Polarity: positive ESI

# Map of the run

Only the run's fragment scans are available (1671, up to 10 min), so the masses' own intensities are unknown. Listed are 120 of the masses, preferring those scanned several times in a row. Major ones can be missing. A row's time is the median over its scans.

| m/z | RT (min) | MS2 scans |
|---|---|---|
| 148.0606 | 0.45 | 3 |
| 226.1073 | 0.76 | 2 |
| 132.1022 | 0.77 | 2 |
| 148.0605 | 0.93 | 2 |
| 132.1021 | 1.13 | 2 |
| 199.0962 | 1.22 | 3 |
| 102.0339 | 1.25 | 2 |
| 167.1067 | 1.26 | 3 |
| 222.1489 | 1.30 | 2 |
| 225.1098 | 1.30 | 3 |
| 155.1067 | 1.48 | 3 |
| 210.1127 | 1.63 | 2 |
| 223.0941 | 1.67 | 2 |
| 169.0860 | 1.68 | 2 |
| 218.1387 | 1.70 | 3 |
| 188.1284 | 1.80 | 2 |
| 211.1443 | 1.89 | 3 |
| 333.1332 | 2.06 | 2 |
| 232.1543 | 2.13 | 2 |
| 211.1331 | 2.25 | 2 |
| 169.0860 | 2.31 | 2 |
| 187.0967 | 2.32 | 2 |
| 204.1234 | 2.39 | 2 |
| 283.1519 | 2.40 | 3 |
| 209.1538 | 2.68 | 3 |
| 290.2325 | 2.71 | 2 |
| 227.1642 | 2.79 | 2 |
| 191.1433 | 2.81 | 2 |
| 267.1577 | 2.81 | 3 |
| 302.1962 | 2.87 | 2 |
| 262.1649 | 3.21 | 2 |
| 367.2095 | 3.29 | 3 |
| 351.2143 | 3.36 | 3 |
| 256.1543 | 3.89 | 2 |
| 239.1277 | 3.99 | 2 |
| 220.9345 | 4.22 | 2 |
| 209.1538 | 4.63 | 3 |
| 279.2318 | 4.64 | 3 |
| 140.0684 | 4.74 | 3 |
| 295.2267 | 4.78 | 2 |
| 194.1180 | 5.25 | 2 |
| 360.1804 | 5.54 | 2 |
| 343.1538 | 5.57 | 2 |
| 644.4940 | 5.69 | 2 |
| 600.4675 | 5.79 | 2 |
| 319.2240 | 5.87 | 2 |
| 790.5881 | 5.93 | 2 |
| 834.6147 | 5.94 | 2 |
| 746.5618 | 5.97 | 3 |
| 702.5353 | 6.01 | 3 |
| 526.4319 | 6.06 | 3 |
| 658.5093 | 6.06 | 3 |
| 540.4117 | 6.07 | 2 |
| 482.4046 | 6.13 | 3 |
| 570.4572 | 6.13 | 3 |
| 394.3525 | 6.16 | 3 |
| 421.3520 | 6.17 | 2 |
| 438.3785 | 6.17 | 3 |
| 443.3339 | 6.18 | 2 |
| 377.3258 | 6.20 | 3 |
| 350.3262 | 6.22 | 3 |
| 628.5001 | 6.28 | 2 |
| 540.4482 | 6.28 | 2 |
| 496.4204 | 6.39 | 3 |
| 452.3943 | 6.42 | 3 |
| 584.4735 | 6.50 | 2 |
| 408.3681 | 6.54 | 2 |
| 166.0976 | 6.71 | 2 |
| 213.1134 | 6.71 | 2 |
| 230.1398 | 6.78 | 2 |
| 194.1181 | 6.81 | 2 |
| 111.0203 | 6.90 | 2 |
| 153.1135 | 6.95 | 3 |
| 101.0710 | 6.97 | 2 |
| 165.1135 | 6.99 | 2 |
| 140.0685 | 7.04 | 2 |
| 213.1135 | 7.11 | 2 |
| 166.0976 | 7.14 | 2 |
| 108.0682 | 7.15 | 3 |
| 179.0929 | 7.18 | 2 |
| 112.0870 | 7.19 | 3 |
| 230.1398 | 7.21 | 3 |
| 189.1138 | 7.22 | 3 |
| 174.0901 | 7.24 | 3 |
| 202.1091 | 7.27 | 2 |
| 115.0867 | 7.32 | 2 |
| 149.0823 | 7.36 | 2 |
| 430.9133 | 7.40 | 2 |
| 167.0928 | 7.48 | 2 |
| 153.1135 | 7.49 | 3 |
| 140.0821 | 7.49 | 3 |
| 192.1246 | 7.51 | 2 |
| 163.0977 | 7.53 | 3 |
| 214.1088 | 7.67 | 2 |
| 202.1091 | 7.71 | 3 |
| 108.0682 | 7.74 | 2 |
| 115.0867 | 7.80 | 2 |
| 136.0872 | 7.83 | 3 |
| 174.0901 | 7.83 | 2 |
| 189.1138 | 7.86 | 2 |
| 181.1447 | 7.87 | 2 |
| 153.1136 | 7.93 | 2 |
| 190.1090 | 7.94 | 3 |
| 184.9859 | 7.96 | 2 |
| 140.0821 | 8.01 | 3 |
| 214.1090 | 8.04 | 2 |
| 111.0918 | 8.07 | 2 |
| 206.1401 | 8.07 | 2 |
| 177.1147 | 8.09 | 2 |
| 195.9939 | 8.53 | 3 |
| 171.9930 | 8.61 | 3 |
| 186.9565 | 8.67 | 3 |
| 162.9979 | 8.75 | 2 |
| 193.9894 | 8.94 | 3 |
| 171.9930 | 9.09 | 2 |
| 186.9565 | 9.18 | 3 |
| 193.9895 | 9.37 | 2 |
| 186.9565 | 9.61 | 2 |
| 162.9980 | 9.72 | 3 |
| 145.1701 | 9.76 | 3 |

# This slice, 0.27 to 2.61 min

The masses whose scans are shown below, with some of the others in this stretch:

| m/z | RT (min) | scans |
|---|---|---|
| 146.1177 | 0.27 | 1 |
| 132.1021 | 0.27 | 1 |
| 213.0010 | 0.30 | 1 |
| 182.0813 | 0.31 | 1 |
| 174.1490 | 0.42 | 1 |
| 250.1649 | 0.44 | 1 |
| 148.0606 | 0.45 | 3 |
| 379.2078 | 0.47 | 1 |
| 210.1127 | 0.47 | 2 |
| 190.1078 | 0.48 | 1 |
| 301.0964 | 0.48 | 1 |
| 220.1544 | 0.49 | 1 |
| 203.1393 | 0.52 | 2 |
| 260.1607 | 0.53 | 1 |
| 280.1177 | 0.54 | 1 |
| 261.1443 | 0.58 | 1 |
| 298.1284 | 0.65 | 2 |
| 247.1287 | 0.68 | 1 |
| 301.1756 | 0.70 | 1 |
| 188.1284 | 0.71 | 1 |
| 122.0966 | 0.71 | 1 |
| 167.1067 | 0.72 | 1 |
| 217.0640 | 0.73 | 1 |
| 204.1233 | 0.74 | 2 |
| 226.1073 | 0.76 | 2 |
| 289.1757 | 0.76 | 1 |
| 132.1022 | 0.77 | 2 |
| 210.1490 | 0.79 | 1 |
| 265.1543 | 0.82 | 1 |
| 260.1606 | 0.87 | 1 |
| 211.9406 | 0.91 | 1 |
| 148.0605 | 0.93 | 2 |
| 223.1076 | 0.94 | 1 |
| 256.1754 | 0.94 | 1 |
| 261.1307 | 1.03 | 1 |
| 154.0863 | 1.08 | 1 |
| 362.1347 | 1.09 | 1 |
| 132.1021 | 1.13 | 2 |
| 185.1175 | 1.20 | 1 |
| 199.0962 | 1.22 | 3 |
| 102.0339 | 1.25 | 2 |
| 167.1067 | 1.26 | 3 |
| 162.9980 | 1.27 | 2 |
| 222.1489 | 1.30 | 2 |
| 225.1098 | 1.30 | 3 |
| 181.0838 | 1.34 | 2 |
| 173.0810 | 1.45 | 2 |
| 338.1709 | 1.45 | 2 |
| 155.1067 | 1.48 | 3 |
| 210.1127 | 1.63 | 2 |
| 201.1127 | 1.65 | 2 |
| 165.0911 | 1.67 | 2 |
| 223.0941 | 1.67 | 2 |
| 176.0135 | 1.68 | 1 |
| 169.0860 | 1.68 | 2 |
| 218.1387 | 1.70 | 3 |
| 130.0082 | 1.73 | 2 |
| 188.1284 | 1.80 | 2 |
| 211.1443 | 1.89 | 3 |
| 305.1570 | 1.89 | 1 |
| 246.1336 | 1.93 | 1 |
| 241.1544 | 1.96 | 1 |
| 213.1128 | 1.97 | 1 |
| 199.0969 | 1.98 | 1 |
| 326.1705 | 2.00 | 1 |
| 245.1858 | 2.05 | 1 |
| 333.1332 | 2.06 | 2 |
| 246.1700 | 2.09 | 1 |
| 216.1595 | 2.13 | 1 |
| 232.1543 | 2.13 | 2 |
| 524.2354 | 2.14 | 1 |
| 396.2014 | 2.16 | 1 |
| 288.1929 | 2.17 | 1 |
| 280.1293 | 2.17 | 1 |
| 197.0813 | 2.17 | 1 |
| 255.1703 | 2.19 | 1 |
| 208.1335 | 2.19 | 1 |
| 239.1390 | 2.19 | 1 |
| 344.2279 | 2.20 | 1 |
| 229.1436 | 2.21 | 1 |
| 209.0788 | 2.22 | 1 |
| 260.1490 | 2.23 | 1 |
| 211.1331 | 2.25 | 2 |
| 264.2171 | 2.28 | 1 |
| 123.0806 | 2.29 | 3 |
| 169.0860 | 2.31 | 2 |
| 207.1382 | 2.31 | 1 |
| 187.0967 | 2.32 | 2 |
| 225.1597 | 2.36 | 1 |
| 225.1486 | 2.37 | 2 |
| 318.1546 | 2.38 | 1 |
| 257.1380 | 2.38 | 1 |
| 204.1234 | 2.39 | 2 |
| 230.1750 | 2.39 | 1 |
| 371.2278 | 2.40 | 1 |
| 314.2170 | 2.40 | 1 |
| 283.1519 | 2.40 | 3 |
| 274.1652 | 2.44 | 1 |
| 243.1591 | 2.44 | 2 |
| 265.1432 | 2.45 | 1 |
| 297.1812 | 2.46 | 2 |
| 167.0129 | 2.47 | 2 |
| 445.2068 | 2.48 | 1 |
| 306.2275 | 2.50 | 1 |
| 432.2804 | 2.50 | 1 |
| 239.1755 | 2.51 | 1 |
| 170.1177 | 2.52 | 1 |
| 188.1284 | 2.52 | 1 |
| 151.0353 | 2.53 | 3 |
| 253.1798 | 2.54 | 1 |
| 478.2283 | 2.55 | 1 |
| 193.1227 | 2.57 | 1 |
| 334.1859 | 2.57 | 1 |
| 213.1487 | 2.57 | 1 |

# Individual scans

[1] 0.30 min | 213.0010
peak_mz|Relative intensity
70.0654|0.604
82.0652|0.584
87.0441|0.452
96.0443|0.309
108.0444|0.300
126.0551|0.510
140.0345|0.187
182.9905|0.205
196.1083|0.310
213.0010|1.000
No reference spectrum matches. Formula: undetermined. Losses from the precursor: CH2O to 182.9905.

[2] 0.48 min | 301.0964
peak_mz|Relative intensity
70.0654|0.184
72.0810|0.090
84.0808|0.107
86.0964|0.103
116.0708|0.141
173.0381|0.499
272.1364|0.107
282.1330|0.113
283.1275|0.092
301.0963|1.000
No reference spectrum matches. Candidate ion formulas, none certain: C11H17N4O4S+ 0.34. Fragments with one fitting formula: 116.0708 C5H10NO2+, 86.0964 C5H12N+, 84.0808 C5H10N+, 72.0810 C4H10N+, 70.0654 C4H8N+.

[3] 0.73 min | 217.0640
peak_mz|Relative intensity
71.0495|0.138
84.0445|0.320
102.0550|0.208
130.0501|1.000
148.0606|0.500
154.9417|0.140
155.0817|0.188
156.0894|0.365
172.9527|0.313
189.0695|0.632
Tentative composition C8H13N2O3S+. Confidence 0.76.
Assigned peaks:
  189.0695 C7H13N2O2S+ loss of CO
  155.0817 C7H11N2O2+ loss of CH2OS
  130.0501 C5H8NO3+ loss of C3H5NS
  102.0550 C4H8NO2+
  84.0445 C4H6NO+
  71.0495 C4H7O+

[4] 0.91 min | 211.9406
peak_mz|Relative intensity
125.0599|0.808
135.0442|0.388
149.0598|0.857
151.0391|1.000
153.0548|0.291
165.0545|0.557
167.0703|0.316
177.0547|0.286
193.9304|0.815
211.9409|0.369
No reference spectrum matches. Formula: undetermined. Losses from the precursor: H2O to 193.9304.

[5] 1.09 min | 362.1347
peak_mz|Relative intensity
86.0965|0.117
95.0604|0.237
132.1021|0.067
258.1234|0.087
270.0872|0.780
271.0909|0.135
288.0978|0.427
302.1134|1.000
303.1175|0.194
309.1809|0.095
C17H20N3O6+; most likely C17H19N3O6 as [M+H]+. No structure assigned. Confidence 0.84.
Assigned peaks:
  302.1134 C15H16N3O4+ loss of C2H4O2
  288.0978 C14H14N3O4+ loss of C3H6O2
  270.0872 C14H12N3O3+ loss of C3H8O3
  258.1234 C14H16N3O2+
  132.1021 C6H14NO2+
  95.0604 C5H7N2+
  86.0965 C5H12N+
Structure candidates for C17H19N3O6 [M+H]+, most likely first:
  0.18 CON=C(C)c1cccc(Oc2nc(OC)cc(OC)n2)c1C(=O)OC
  0.03 COC(=O)CC1(C(=O)OC)NC(c2cccnc2)C2C(=O)N(C)C(=O)C21
  0.79 not listed

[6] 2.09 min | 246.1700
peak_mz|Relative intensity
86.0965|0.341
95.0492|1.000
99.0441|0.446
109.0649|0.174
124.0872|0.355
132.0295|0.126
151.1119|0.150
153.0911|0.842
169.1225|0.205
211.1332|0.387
The ion is C12H24NO4+. Confidence 1.00.
Assigned peaks:
  211.1332 C12H19O3+ loss of H2O + NH3
  169.1225 C10H17O2+ loss of C2H7NO2
  153.0911 C9H13O2+
  151.1119 C10H15O+
  109.0649 C7H9O+
  99.0441 C5H7O2+
  95.0492 C6H7O+

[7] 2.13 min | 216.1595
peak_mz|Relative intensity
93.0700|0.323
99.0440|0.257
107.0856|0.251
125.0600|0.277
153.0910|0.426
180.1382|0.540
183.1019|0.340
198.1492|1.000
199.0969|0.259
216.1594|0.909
C11H22NO3+; most likely C11H21NO3 as [M+H]+. No structure assigned. Confidence 0.74.
Assigned peaks:
  216.1594 precursor
  198.1492 C11H20NO2+ loss of H2O
  180.1382 C11H18NO+ loss of 2 H2O
  153.0910 C9H13O2+
  107.0856 C8H11+
  99.0440 C5H7O2+
  93.0700 C7H9+

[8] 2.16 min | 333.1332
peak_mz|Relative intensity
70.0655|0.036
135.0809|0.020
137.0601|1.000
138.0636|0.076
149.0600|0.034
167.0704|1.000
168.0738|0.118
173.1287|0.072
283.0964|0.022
The ion is C18H21O6+. Confidence 1.00.
Assigned peaks:
  167.0704 C9H11O3+
  137.0601 C8H9O2+

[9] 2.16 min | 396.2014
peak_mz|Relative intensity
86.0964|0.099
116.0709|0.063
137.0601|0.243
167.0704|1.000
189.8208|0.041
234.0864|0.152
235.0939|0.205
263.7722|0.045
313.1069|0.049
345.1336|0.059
C20H30NO7+; most likely C20H26O7 as [M+NH4]+. No structure assigned. Confidence 0.94.
Assigned peaks:
  167.0704 C9H11O3+
  137.0601 C8H9O2+
Structure candidates for C20H26O7 [M+NH4]+, most likely first:
  0.08 4,7,9,9'-Tetrahydroxy-3,3'-dimethoxy-8-O-4'-neolignan, COc1cc(C(O)C(CO)Oc2ccc(CCCO)cc2OC)ccc1O
  0.03 CCOC(c1ccc(O)c(OC)c1)C(CO)c1cc(OC)c(O)c(OC)c1
  0.03 COc1cc(C(OC)C(CO)Oc2ccc(C(C)O)cc2OC)ccc1O (in silico)
  0.86 not listed

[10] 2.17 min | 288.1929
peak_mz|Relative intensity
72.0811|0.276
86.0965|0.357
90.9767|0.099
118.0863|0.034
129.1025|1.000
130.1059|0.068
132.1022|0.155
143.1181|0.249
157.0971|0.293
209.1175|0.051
C13H26N3O4+; most likely C13H25N3O4 as [M+H]+. No structure assigned. Confidence 0.97. Class: Carboxylic acids and derivatives.
Assigned peaks:
  209.1175 C12H17O3+
  157.0971 C7H13N2O2+
  143.1181 C7H15N2O+
  132.1022 C6H14NO2+
  129.1025 C6H13N2O+
  86.0965 C5H12N+
  72.0811 C4H10N+
Structure candidates for C13H25N3O4 [M+H]+, most likely first:
  0.32 Gly-Val-Leu, CC(C)CC(NC(=O)C(NC(=O)CN)C(C)C)C(=O)O
  0.07 Gly-Val-Ile, CCC(C)C(NC(=O)C(NC(=O)CN)C(C)C)C(=O)O
  0.61 not listed

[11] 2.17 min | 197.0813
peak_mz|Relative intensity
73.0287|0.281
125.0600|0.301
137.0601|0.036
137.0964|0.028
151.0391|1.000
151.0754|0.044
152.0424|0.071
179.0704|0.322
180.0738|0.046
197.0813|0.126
C10H13O4+; most likely C10H12O4 as [M+H]+. No structure assigned. Confidence 1.00. Class: Organooxygen compounds.
Assigned peaks:
  197.0813 precursor
  179.0704 C10H11O3+ loss of H2O
  151.0754 C9H11O2+ loss of CH2O2
  151.0391 C8H7O3+ loss of C2H6O
  125.0600 C7H9O2+ loss of C3H4O2
  73.0287 C3H5O2+
Structure candidates for C10H12O4 [M+H]+, most likely first:
  0.12 beta-Hydroxypropiovanillone, COc1cc(C(=O)CCO)ccc1O
  0.88 not listed

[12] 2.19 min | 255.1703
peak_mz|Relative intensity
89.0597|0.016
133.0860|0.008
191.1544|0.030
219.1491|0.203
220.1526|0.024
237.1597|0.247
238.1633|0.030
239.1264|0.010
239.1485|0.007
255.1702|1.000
C13H23N2O3+; most likely C13H22N2O3 as [M+H]+. No structure assigned. Confidence 0.71.
Assigned peaks:
  255.1702 precursor
  237.1597 C13H21N2O2+ loss of H2O
  219.1491 C13H19N2O+ loss of 2 H2O
  191.1544 C12H19N2+ loss of CH2O2 + H2O
Structure candidates for C13H22N2O3 [M+H]+, most likely first:
  0.11 O=C(O)CCCCCCCCC(O)c1cnc[nH]1 (in silico)
  0.89 not listed

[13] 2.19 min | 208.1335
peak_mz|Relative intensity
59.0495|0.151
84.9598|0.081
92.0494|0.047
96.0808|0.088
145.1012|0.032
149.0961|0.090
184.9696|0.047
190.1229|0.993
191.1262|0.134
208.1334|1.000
The ion is C12H18NO2+. Confidence 0.97.
Assigned peaks:
  208.1334 precursor
  190.1229 C12H16NO+ loss of H2O
  149.0961 C10H13O+ loss of C2H5NO
  96.0808 C6H10N+
  92.0494 C6H6N+
  59.0495 C3H7O+

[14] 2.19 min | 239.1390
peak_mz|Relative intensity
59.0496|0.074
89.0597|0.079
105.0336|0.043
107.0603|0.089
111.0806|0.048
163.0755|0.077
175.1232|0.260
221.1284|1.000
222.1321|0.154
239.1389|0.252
C12H19N2O3+; most likely C12H18N2O3 as [M+H]+. No structure assigned. Confidence 0.93.
Assigned peaks:
  239.1389 precursor
  221.1284 C12H17N2O2+ loss of H2O
  175.1232 C11H15N2+ loss of CH2O2 + H2O
  163.0755 C10H11O2+ loss of C2H8N2O
  111.0806 C7H11O+
  107.0603 C6H7N2+
  105.0336 C7H5O+
  59.0496 C3H7O+

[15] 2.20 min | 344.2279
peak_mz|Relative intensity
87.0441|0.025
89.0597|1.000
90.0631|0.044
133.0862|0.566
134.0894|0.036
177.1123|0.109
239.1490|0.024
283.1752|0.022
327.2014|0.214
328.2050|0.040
[M+NH4]+ of C14H30O8: heptaethylene glycol, OCCOCCOCCOCCOCCOCCOCCO. Confidence 0.96. Class: Organooxygen compounds.
Assigned peaks:
  327.2014 C14H31O8+ loss of NH3
  177.1123 C8H17O4+
  133.0862 C6H13O3+
  89.0597 C4H9O2+
Structure candidates for C14H30O8 [M+NH4]+, most likely first:
  0.96 heptaethylene glycol, OCCOCCOCCOCCOCCOCCOCCO
  0.04 not listed

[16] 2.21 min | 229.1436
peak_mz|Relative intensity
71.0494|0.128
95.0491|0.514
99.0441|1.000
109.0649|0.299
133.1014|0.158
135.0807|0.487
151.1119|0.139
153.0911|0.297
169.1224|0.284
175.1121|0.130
C12H21O4+; most likely C12H20O4 as [M+H]+. No structure assigned. Confidence 0.95.
Assigned peaks:
  175.1121 C12H15O+ loss of 3 H2O
  169.1224 C10H17O2+ loss of C2H4O2
  153.0911 C9H13O2+ loss of C3H8O2
  151.1119 C10H15O+ loss of C2H6O3
  135.0807 C9H11O+
  133.1014 C10H13+
  109.0649 C7H9O+
  99.0441 C5H7O2+
  95.0491 C6H7O+
  71.0494 C4H7O+

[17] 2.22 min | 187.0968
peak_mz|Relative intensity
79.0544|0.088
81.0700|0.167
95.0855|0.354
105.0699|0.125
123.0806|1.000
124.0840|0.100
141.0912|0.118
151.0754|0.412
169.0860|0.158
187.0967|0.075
C9H15O4+; most likely C9H14O4 as [M+H]+. No structure assigned. Confidence 0.83.
Assigned peaks:
  187.0967 precursor
  169.0860 C9H13O3+ loss of H2O
  151.0754 C9H11O2+ loss of 2 H2O
  141.0912 C8H13O2+ loss of CH2O2
  123.0806 C8H11O+ loss of CH2O2 + H2O
  105.0699 C8H9+
  95.0855 C7H11+ loss of C2H4O4
  81.0700 C6H9+
  79.0544 C6H7+

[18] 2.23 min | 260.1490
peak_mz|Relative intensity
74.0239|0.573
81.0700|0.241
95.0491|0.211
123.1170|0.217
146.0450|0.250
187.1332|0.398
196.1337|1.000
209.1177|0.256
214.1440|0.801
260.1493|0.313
C12H22NO5+; most likely C12H21NO5 as [M+H]+. No structure assigned. Confidence 0.96.
Assigned peaks:
  260.1493 precursor
  214.1440 C11H20NO3+ loss of CH2O2
  196.1337 C11H18NO2+ loss of CH2O2 + H2O
  187.1332 C10H19O3+ loss of C2H3NO2
  146.0450 C5H8NO4+
  123.1170 C9H15+
  95.0491 C6H7O+
  81.0700 C6H9+
  74.0239 C2H4NO2+
Structure candidates for C12H21NO5 [M+H]+, most likely first:
  0.13 NC(CC(=O)CCCCCCCC(=O)O)C(=O)O (in silico)
  0.87 not listed

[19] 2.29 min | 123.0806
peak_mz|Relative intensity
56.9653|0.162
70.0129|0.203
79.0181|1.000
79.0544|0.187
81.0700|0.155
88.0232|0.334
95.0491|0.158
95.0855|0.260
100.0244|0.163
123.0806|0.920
C8H11O+; most likely C8H10O as [M+H]+. No structure assigned. Confidence 0.95.
Assigned peaks:
  123.0806 precursor
  95.0855 C7H11+ loss of CO
  95.0491 C6H7O+ loss of C2H4
  81.0700 C6H9+ loss of C2H2O
  79.0544 C6H7+ loss of C2H4O
  79.0181 C5H3O+ loss of C3H8

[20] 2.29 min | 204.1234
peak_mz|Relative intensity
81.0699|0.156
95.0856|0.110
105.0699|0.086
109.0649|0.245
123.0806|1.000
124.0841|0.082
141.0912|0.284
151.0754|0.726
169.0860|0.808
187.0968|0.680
Elutes with scan 17, and together they fit one molecule, C9H14O4, as [M+H]+ there and [M+NH4]+ here. So this ion is probably C9H18NO4+.
Assigned peaks:
  187.0968 C9H15O4+ loss of NH3
  169.0860 C9H13O3+ loss of H2O + NH3
  151.0754 C9H11O2+ loss of 2 H2O + NH3
  141.0912 C8H13O2+ loss of CH5NO2
  123.0806 C8H11O+
  109.0649 C7H9O+
  105.0699 C8H9+
  95.0856 C7H11+
  81.0699 C6H9+

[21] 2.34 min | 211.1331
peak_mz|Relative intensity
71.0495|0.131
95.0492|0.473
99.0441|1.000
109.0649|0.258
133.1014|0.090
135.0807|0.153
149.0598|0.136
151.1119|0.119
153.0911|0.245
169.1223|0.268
Elutes with scan 16, and together they fit one molecule, C12H20O4, as [M+H]+ there and [M+H-H2O]+ here. The ion is then C12H19O3+.
Assigned peaks:
  169.1223 C10H17O2+ loss of C2H2O
  153.0911 C9H13O2+ loss of C3H6O
  151.1119 C10H15O+ loss of C2H4O2
  149.0598 C9H9O2+
  135.0807 C9H11O+ loss of C3H8O2
  133.1014 C10H13+ loss of C2H6O3
  109.0649 C7H9O+
  99.0441 C5H7O2+
  95.0492 C6H7O+
  71.0495 C4H7O+

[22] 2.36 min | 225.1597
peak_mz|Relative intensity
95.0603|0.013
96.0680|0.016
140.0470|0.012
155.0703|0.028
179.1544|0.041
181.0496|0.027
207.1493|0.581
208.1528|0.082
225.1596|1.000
C12H21N2O2+; most likely C12H20N2O2 as [M+H]+. No structure assigned. Confidence 0.97.
Assigned peaks:
  225.1596 precursor
  207.1493 C12H19N2O+ loss of H2O
  179.1544 C11H19N2+ loss of CH2O2
Structure candidates for C12H20N2O2 [M+H]+, most likely first:
  0.16 8-(1-methylimidazol-2-yl)octanoic acid, Cn1ccnc1CCCCCCCC(=O)O
  0.84 not listed

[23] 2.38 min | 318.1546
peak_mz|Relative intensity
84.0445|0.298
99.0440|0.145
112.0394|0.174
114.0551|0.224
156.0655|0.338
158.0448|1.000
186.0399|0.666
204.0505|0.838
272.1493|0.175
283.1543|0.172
The ion is C14H24NO7+. Confidence 0.97.
Assigned peaks:
  272.1493 C13H22NO5+ loss of CH2O2
  204.0505 C7H10NO6+
  186.0399 C7H8NO5+
  158.0448 C6H8NO4+
  156.0655 C7H10NO3+
  114.0551 C5H8NO2+
  112.0394 C5H6NO2+
  99.0440 C5H7O2+
  84.0445 C4H6NO+

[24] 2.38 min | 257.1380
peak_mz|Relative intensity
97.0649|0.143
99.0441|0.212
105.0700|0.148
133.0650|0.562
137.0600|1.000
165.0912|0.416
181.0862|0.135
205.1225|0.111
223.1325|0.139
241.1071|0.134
The ion is C13H21O5+. Confidence 0.99.
Assigned peaks:
  241.1071 C12H17O5+ loss of CH4
  181.0862 C10H13O3+ loss of C3H8O2
  165.0912 C10H13O2+ loss of C3H8O3
  137.0600 C8H9O2+
  133.0650 C9H9O+
  105.0700 C8H9+
  99.0441 C5H7O2+
  97.0649 C6H9O+

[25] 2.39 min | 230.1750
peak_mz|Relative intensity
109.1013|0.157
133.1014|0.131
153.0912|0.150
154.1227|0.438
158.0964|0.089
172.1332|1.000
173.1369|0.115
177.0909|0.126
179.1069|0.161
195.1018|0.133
C12H24NO3+; most likely C12H23NO3 as [M+H]+. No structure assigned. Confidence 0.94.
Assigned peaks:
  172.1332 C9H18NO2+ loss of C3H6O
  154.1227 C9H16NO+ loss of C3H8O2
  153.0912 C9H13O2+
  133.1014 C10H13+
  109.1013 C8H13+

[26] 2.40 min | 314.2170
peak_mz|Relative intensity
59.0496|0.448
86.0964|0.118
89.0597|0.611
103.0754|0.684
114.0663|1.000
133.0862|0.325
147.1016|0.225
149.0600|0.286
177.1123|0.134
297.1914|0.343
The ion is C13H32NO7+. Confidence 1.00. Class: Organooxygen compounds.
Assigned peaks:
  297.1914 C13H29O7+ loss of NH3
  149.0600 C9H9O2+
  147.1016 C7H15O3+
  133.0862 C6H13O3+
  103.0754 C5H11O2+
  89.0597 C4H9O2+
  59.0496 C3H7O+

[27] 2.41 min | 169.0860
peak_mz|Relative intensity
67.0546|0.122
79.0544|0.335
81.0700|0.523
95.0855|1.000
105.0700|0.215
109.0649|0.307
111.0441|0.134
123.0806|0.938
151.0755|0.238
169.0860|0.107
Elutes with scan 17, and together they fit one molecule, C9H14O4, as [M+H]+ there and [M+H-H2O]+ here. That would make the ion C9H13O3+.
Assigned peaks:
  169.0860 precursor
  151.0755 C9H11O2+ loss of H2O
  123.0806 C8H11O+ loss of CH2O2
  111.0441 C6H7O2+ loss of C3H6O
  109.0649 C7H9O+ loss of C2H4O2
  105.0700 C8H9+ loss of CH2O2 + H2O
  95.0855 C7H11+ loss of C2H2O3
  81.0700 C6H9+ loss of C3H4O3
  79.0544 C6H7+ loss of C3H6O3
  67.0546 C5H7+

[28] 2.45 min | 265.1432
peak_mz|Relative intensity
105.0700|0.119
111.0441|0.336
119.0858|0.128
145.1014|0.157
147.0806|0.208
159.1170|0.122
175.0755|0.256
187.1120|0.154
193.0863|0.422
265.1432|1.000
The ion is C15H21O4+. Confidence 1.00.
Assigned peaks:
  265.1432 precursor
  193.0863 C11H13O3+ loss of C4H8O
  187.1120 C13H15O+ loss of C2H6O3
  175.0755 C11H11O2+ loss of C4H10O2
  159.1170 C12H15+
  147.0806 C10H11O+
  145.1014 C11H13+
  119.0858 C9H11+
  111.0441 C6H7O2+
  105.0700 C8H9+

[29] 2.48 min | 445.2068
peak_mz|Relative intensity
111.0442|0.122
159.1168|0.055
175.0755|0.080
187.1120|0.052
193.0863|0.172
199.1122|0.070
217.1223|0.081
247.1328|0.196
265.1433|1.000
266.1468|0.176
[M+H]+ of C21H32O10; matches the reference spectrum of CC(C=CC1(O)C2(C)COC1(C)CC(OC1OC(CO)C(O)C(O)C1O)C2)=CC(=O)O. Stereochemistry is not determined. Belongs to Prenol lipids.
Assigned peaks:
  265.1433 C15H21O4+
  247.1328 C15H19O3+
  217.1223 C14H17O2+
  199.1122 C14H15O+
  193.0863 C11H13O3+
  187.1120 C13H15O+
  175.0755 C11H11O2+
  159.1168 C12H15+
  111.0442 C6H7O2+

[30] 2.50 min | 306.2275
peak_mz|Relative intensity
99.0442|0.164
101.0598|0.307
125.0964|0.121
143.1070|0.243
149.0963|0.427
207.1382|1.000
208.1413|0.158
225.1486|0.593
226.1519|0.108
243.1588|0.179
C15H32NO5+; most likely C15H28O5 as [M+NH4]+. No structure assigned. Confidence 0.87.
Assigned peaks:
  243.1588 C13H23O4+
  225.1486 C13H21O3+
  207.1382 C13H19O2+
  149.0963 C10H13O+
  143.1070 C8H15O2+
  125.0964 C8H13O+
  101.0598 C5H9O2+
  99.0442 C5H7O2+

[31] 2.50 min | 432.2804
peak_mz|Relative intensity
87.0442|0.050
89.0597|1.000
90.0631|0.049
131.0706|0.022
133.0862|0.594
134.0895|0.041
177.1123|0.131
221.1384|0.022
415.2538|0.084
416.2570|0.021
Likely Nonaethylene glycol, OCCOCCOCCOCCOCCOCCOCCOCCOCCO (C18H38O10, [M+NH4]+). Confidence 0.88. Class: Organooxygen compounds.
Assigned peaks:
  415.2538 C18H39O10+ loss of NH3
  177.1123 C8H17O4+
  133.0862 C6H13O3+
  89.0597 C4H9O2+
  87.0442 C4H7O2+
Structure candidates for C18H38O10 [M+NH4]+, most likely first:
  0.88 Nonaethylene glycol, OCCOCCOCCOCCOCCOCCOCCOCCOCCO
  0.12 not listed

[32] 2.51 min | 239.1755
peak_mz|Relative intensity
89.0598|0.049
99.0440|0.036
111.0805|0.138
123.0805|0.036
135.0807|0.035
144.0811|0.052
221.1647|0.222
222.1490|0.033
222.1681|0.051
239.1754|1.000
C13H23N2O2+; most likely C13H22N2O2 as [M+H]+. No structure assigned. Confidence 0.72.
Assigned peaks:
  239.1754 precursor
  222.1490 C13H20NO2+ loss of NH3
  221.1647 C13H21N2O+ loss of H2O
  144.0811 C10H10N+
  135.0807 C9H11O+
  123.0805 C8H11O+
  111.0805 C7H11O+
  99.0440 C5H7O2+

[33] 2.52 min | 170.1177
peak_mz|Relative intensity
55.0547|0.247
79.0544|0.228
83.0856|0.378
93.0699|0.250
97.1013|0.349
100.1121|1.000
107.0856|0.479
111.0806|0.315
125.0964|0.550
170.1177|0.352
The ion is C9H16NO2+. Confidence 1.00.
Assigned peaks:
  170.1177 precursor
  125.0964 C8H13O+ loss of CH3NO
  111.0806 C7H11O+ loss of C2H5NO
  107.0856 C8H11+ loss of CH5NO2
  100.1121 C6H14N+ loss of C3H2O2
  97.1013 C7H13+ loss of C2H3NO2
  93.0699 C7H9+ loss of C2H7NO2
  83.0856 C6H11+ loss of C3H5NO2
  79.0544 C6H7+ loss of C3H9NO2
  55.0547 C4H7+

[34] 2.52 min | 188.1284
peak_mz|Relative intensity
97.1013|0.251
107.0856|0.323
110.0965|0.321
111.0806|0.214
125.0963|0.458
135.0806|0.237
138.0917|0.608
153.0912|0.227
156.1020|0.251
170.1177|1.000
C9H18NO3+; most likely C9H17NO3 as [M+H]+. No structure assigned. Confidence 0.84.
Assigned peaks:
  170.1177 C9H16NO2+ loss of H2O
  156.1020 C8H14NO2+ loss of CH4O
  153.0912 C9H13O2+ loss of H2O + NH3
  138.0917 C8H12NO+
  135.0806 C9H11O+ loss of 2 H2O + NH3
  125.0963 C8H13O+ loss of CH5NO2
  111.0806 C7H11O+ loss of C2H7NO2
  110.0965 C7H12N+ loss of C2H6O3
  107.0856 C8H11+
  97.1013 C7H13+ loss of C2H5NO3
Structure candidates for C9H17NO3 [M+H]+, most likely first:
  0.41 9-amino-9-oxononanoic acid, NC(=O)CCCCCCCC(=O)O
  0.59 not listed

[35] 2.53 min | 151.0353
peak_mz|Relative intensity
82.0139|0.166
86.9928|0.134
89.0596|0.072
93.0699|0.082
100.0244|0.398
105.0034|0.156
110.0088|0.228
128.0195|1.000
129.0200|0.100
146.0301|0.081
Probably not a sample metabolite as such: magnesium adduct ion, MgC5H7N2O2+. Confidence 0.79.

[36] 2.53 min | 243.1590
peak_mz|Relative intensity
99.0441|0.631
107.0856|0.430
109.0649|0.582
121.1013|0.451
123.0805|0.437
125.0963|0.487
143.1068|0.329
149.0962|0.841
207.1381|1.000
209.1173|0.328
The ion is best explained as C13H23O4+.
Assigned peaks:
  209.1173 C12H17O3+
  207.1381 C13H19O2+ loss of 2 H2O
  149.0962 C10H13O+
  143.1068 C8H15O2+
  125.0963 C8H13O+
  123.0805 C8H11O+
  121.1013 C9H13+
  109.0649 C7H9O+
  107.0856 C8H11+
  99.0441 C5H7O2+

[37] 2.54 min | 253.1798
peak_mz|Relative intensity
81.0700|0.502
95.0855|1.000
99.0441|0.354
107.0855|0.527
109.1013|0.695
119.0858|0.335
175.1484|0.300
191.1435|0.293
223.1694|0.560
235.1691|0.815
C15H25O3+; most likely C15H24O3 as [M+H]+. No structure assigned. Confidence 0.86.
Assigned peaks:
  235.1691 C15H23O2+ loss of H2O
  223.1694 C14H23O2+ loss of CH2O
  191.1435 C13H19O+ loss of C2H6O2
  175.1484 C13H19+ loss of C2H6O3
  119.0858 C9H11+
  109.1013 C8H13+
  107.0855 C8H11+
  99.0441 C5H7O2+
  95.0855 C7H11+
  81.0700 C6H9+

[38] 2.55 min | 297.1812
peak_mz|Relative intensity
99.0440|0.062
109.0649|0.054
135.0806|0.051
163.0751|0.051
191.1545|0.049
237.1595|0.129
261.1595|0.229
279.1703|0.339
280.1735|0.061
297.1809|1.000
The ion is C15H25N2O4+. Another ion of the same compound would help confirm this. Confidence 0.92.
Assigned peaks:
  297.1809 precursor
  279.1703 C15H23N2O3+ loss of H2O
  261.1595 C15H21N2O2+ loss of 2 H2O
  237.1595 C13H21N2O2+ loss of C2H4O2
  191.1545 C12H19N2+
  163.0751 C10H11O2+
  135.0806 C9H11O+
  109.0649 C7H9O+
  99.0440 C5H7O2+

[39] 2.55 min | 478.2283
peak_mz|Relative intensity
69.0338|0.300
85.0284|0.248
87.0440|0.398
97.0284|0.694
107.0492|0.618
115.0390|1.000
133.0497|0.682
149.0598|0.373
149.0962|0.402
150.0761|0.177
The ion is C21H36NO11+. Confidence 1.00. Class: Fatty Acyls.
Assigned peaks:
  150.0761 C5H12NO4+
  149.0962 C10H13O+
  149.0598 C9H9O2+
  133.0497 C5H9O4+
  115.0390 C5H7O3+
  107.0492 C7H7O+
  97.0284 C5H5O2+
  87.0440 C4H7O2+
  85.0284 C4H5O2+
  69.0338 C4H5O+

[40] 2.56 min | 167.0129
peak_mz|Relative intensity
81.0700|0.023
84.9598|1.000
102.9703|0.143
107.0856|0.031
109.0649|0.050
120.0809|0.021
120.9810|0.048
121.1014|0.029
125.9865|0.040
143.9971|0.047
Likely inorganic or metal-containing ion. Confidence 0.80.

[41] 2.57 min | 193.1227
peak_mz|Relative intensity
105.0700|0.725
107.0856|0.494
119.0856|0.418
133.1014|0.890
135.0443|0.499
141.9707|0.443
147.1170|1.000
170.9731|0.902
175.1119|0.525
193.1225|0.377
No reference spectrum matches. Formula: undetermined. Losses from the precursor: H2O to 175.1119, CH2O2 to 147.1170, C2H4O2 to 133.1014. Fragments with one fitting formula: 147.1170 C11H15+, 133.1014 C10H13+, 119.0856 C9H11+, 107.0856 C8H11+, 105.0700 C8H9+.

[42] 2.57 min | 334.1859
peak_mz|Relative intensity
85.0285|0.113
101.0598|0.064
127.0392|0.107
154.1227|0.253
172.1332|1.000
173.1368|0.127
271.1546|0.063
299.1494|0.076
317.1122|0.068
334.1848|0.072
C15H28NO7+; most likely C15H27NO7 as [M+H]+. No structure assigned. Confidence 0.76.
Assigned peaks:
  334.1848 precursor
  299.1494 C15H23O6+ loss of H2O + NH3
  271.1546 C14H23O5+ loss of CH5NO2
  172.1332 C9H18NO2+
  154.1227 C9H16NO+
  127.0392 C6H7O3+
  101.0598 C5H9O2+
  85.0285 C4H5O2+

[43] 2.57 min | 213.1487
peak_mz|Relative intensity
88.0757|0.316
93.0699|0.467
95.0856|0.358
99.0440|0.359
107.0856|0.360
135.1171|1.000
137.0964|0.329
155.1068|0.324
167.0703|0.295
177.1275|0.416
C12H21O3+; most likely C12H20O3 as [M+H]+. No structure assigned. Confidence 0.98.
Assigned peaks:
  177.1275 C12H17O+ loss of 2 H2O
  155.1068 C9H15O2+ loss of C3H6O
  137.0964 C9H13O+ loss of C3H8O2
  135.1171 C10H15+ loss of C2H6O3
  107.0856 C8H11+
  99.0440 C5H7O2+
  95.0856 C7H11+
  93.0699 C7H9+

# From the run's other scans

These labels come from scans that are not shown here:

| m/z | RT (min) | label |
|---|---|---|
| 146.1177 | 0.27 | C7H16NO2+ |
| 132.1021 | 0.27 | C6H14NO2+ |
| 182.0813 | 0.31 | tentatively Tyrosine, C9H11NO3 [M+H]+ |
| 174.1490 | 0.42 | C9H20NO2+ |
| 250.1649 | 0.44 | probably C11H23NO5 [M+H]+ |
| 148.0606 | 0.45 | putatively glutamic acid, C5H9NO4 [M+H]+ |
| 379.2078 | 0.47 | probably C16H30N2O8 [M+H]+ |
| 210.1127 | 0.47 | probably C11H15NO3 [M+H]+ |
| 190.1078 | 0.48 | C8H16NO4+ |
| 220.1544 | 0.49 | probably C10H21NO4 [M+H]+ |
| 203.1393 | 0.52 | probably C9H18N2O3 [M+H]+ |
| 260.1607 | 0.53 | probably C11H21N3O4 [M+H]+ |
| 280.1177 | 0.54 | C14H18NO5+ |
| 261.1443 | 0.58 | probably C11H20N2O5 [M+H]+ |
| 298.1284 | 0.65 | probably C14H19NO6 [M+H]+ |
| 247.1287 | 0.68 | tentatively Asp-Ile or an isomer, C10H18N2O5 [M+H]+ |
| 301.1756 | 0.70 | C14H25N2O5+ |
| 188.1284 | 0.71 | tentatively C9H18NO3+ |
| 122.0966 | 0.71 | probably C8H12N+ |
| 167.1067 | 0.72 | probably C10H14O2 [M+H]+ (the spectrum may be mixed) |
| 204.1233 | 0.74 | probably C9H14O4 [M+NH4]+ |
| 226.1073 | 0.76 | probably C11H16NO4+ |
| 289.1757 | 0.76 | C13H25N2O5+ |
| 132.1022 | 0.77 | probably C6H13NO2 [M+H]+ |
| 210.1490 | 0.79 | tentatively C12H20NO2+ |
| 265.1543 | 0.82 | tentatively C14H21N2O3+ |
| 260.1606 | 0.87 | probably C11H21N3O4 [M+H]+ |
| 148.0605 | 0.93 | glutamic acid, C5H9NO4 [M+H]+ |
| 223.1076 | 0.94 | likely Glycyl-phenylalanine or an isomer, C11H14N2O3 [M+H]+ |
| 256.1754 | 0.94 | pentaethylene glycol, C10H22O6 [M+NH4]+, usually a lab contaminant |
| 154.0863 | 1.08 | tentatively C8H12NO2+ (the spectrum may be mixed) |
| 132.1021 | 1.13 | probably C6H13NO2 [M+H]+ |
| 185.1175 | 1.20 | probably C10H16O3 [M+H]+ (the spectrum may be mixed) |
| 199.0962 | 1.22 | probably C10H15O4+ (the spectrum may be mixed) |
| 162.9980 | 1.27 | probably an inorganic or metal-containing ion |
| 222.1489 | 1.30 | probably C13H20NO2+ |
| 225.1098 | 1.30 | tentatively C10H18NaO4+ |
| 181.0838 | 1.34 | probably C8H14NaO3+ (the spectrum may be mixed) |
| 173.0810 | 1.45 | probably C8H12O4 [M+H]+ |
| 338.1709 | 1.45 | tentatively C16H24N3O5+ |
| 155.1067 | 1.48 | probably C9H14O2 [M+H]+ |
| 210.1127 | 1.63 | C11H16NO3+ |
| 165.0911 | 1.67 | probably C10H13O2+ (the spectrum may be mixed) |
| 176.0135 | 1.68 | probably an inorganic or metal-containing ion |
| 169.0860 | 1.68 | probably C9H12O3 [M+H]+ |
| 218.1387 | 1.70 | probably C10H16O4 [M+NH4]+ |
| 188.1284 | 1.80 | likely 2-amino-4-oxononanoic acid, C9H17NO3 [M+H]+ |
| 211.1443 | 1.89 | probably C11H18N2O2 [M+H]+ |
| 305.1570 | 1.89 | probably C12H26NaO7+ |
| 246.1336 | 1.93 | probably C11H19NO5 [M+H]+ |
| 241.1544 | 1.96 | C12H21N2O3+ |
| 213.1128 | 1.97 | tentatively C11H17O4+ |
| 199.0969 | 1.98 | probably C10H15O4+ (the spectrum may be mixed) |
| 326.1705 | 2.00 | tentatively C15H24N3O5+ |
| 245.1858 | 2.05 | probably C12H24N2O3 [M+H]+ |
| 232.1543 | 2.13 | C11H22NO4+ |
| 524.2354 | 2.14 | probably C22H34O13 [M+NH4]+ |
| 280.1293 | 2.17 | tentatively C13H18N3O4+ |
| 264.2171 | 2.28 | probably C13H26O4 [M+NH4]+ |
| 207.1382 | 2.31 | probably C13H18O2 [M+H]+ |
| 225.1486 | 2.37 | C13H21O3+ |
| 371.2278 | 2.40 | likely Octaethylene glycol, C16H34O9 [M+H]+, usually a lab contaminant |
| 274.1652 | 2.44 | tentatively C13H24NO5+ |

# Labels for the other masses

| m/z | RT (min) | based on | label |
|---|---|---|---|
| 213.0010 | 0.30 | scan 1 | unlabelled |
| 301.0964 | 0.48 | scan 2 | unlabelled |
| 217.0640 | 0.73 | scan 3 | tentatively C8H13N2O3S+ |
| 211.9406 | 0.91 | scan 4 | unlabelled |
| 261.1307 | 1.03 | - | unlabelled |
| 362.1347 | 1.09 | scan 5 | probably C17H19N3O6 [M+H]+ |
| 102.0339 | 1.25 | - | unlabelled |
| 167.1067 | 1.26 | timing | probably [M+H-H2O]+ of the molecule that gives 185.1175 (C10H16O3) |
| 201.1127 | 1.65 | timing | probably [M+H]+ of the molecule that gives 218.1387 (C10H16O4) |
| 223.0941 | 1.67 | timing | probably [M+Na]+ of the molecule that gives 218.1387 (C10H16O4) |
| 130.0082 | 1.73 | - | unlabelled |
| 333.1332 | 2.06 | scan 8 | C18H21O6+ |
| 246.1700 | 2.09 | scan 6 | C12H24NO4+ |
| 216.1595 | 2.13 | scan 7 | probably C11H21NO3 [M+H]+ |
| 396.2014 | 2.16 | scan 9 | probably C20H26O7 [M+NH4]+ |
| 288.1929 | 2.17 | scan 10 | probably C13H25N3O4 [M+H]+ |
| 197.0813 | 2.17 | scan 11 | probably C10H12O4 [M+H]+ |
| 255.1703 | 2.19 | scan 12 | probably C13H22N2O3 [M+H]+ |
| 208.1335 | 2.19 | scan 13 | C12H18NO2+ |
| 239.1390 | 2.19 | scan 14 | probably C12H18N2O3 [M+H]+ |
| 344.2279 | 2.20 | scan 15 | heptaethylene glycol, C14H30O8 [M+NH4]+, usually a lab contaminant |
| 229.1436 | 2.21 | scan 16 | probably C12H20O4 [M+H]+ |
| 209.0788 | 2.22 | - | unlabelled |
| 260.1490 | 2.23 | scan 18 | probably C12H21NO5 [M+H]+ |
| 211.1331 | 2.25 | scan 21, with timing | probably [M+H-H2O]+ of the molecule that gives 229.1436 (C12H20O4) |
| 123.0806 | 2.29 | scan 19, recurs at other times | probably C8H10O [M+H]+ (perhaps background, or a peak's tail) |
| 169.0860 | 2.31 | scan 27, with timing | probably [M+H-H2O]+ of the molecule that gives 187.0967 (C9H14O4) |
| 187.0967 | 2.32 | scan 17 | probably C9H14O4 [M+H]+ |
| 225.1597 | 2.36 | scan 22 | probably C12H20N2O2 [M+H]+ |
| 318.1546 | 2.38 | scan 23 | C14H24NO7+ |
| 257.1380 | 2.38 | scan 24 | C13H21O5+ |
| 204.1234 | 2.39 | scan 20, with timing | probably [M+NH4]+ of the molecule that gives 187.0967 (C9H14O4) |
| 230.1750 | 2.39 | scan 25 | probably C12H23NO3 [M+H]+ |
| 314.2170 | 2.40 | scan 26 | C13H32NO7+ |
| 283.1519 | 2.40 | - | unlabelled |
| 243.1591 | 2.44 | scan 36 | C13H23O4+ |
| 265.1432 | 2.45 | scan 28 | C15H21O4+ |
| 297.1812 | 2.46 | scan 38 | probably C15H25N2O4+ |
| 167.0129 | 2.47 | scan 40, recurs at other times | probably an inorganic or metal-containing ion (perhaps background, or a peak's tail) |
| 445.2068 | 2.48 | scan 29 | putatively CC(C=CC1(O)C2(C)COC1(C)CC(OC1OC(CO)C(O)C(O)C1O)C2)=CC(=O)O or an isomer, C21H32O10 [M+H]+ |
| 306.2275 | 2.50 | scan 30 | probably C15H28O5 [M+NH4]+ |
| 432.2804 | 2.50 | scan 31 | likely Nonaethylene glycol, C18H38O10 [M+NH4]+, usually a lab contaminant |
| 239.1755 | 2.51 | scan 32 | probably C13H22N2O2 [M+H]+ |
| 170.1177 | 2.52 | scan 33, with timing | probably [M+H-H2O]+ of the molecule that gives 188.1284 (C9H17NO3) |
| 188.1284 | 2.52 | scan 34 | probably C9H17NO3 [M+H]+ |
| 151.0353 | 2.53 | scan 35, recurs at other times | probably a magnesium adduct ion (perhaps background, or a peak's tail) |
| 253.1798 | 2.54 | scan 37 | probably C15H24O3 [M+H]+ |
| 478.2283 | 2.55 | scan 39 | C21H36NO11+ |
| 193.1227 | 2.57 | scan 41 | unlabelled |
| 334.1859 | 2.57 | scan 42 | probably C15H27NO7 [M+H]+ |
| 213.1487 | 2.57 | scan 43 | probably C12H20O3 [M+H]+ |

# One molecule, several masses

- At 1.20 min, 2 masses probably come from one molecule, C10H16O3: 185.1175 [M+H]+ and 167.1067 [M+H-H2O]+.
- At 1.70 min, 3 masses probably come from one molecule, C10H16O4: 218.1387 [M+NH4]+, 201.1127 [M+H]+ and 223.0941 [M+Na]+.
- At 2.21 min, 2 masses probably come from one molecule, C12H20O4: 229.1436 [M+H]+ and 211.1331 [M+H-H2O]+.
- At 2.32 min, 3 masses probably come from one molecule, C9H14O4: 187.0967 [M+H]+, 204.1234 [M+NH4]+ and 169.0860 [M+H-H2O]+.
- At 2.52 min, 2 masses probably come from one molecule, C9H17NO3: 188.1284 [M+H]+ and 170.1177 [M+H-H2O]+.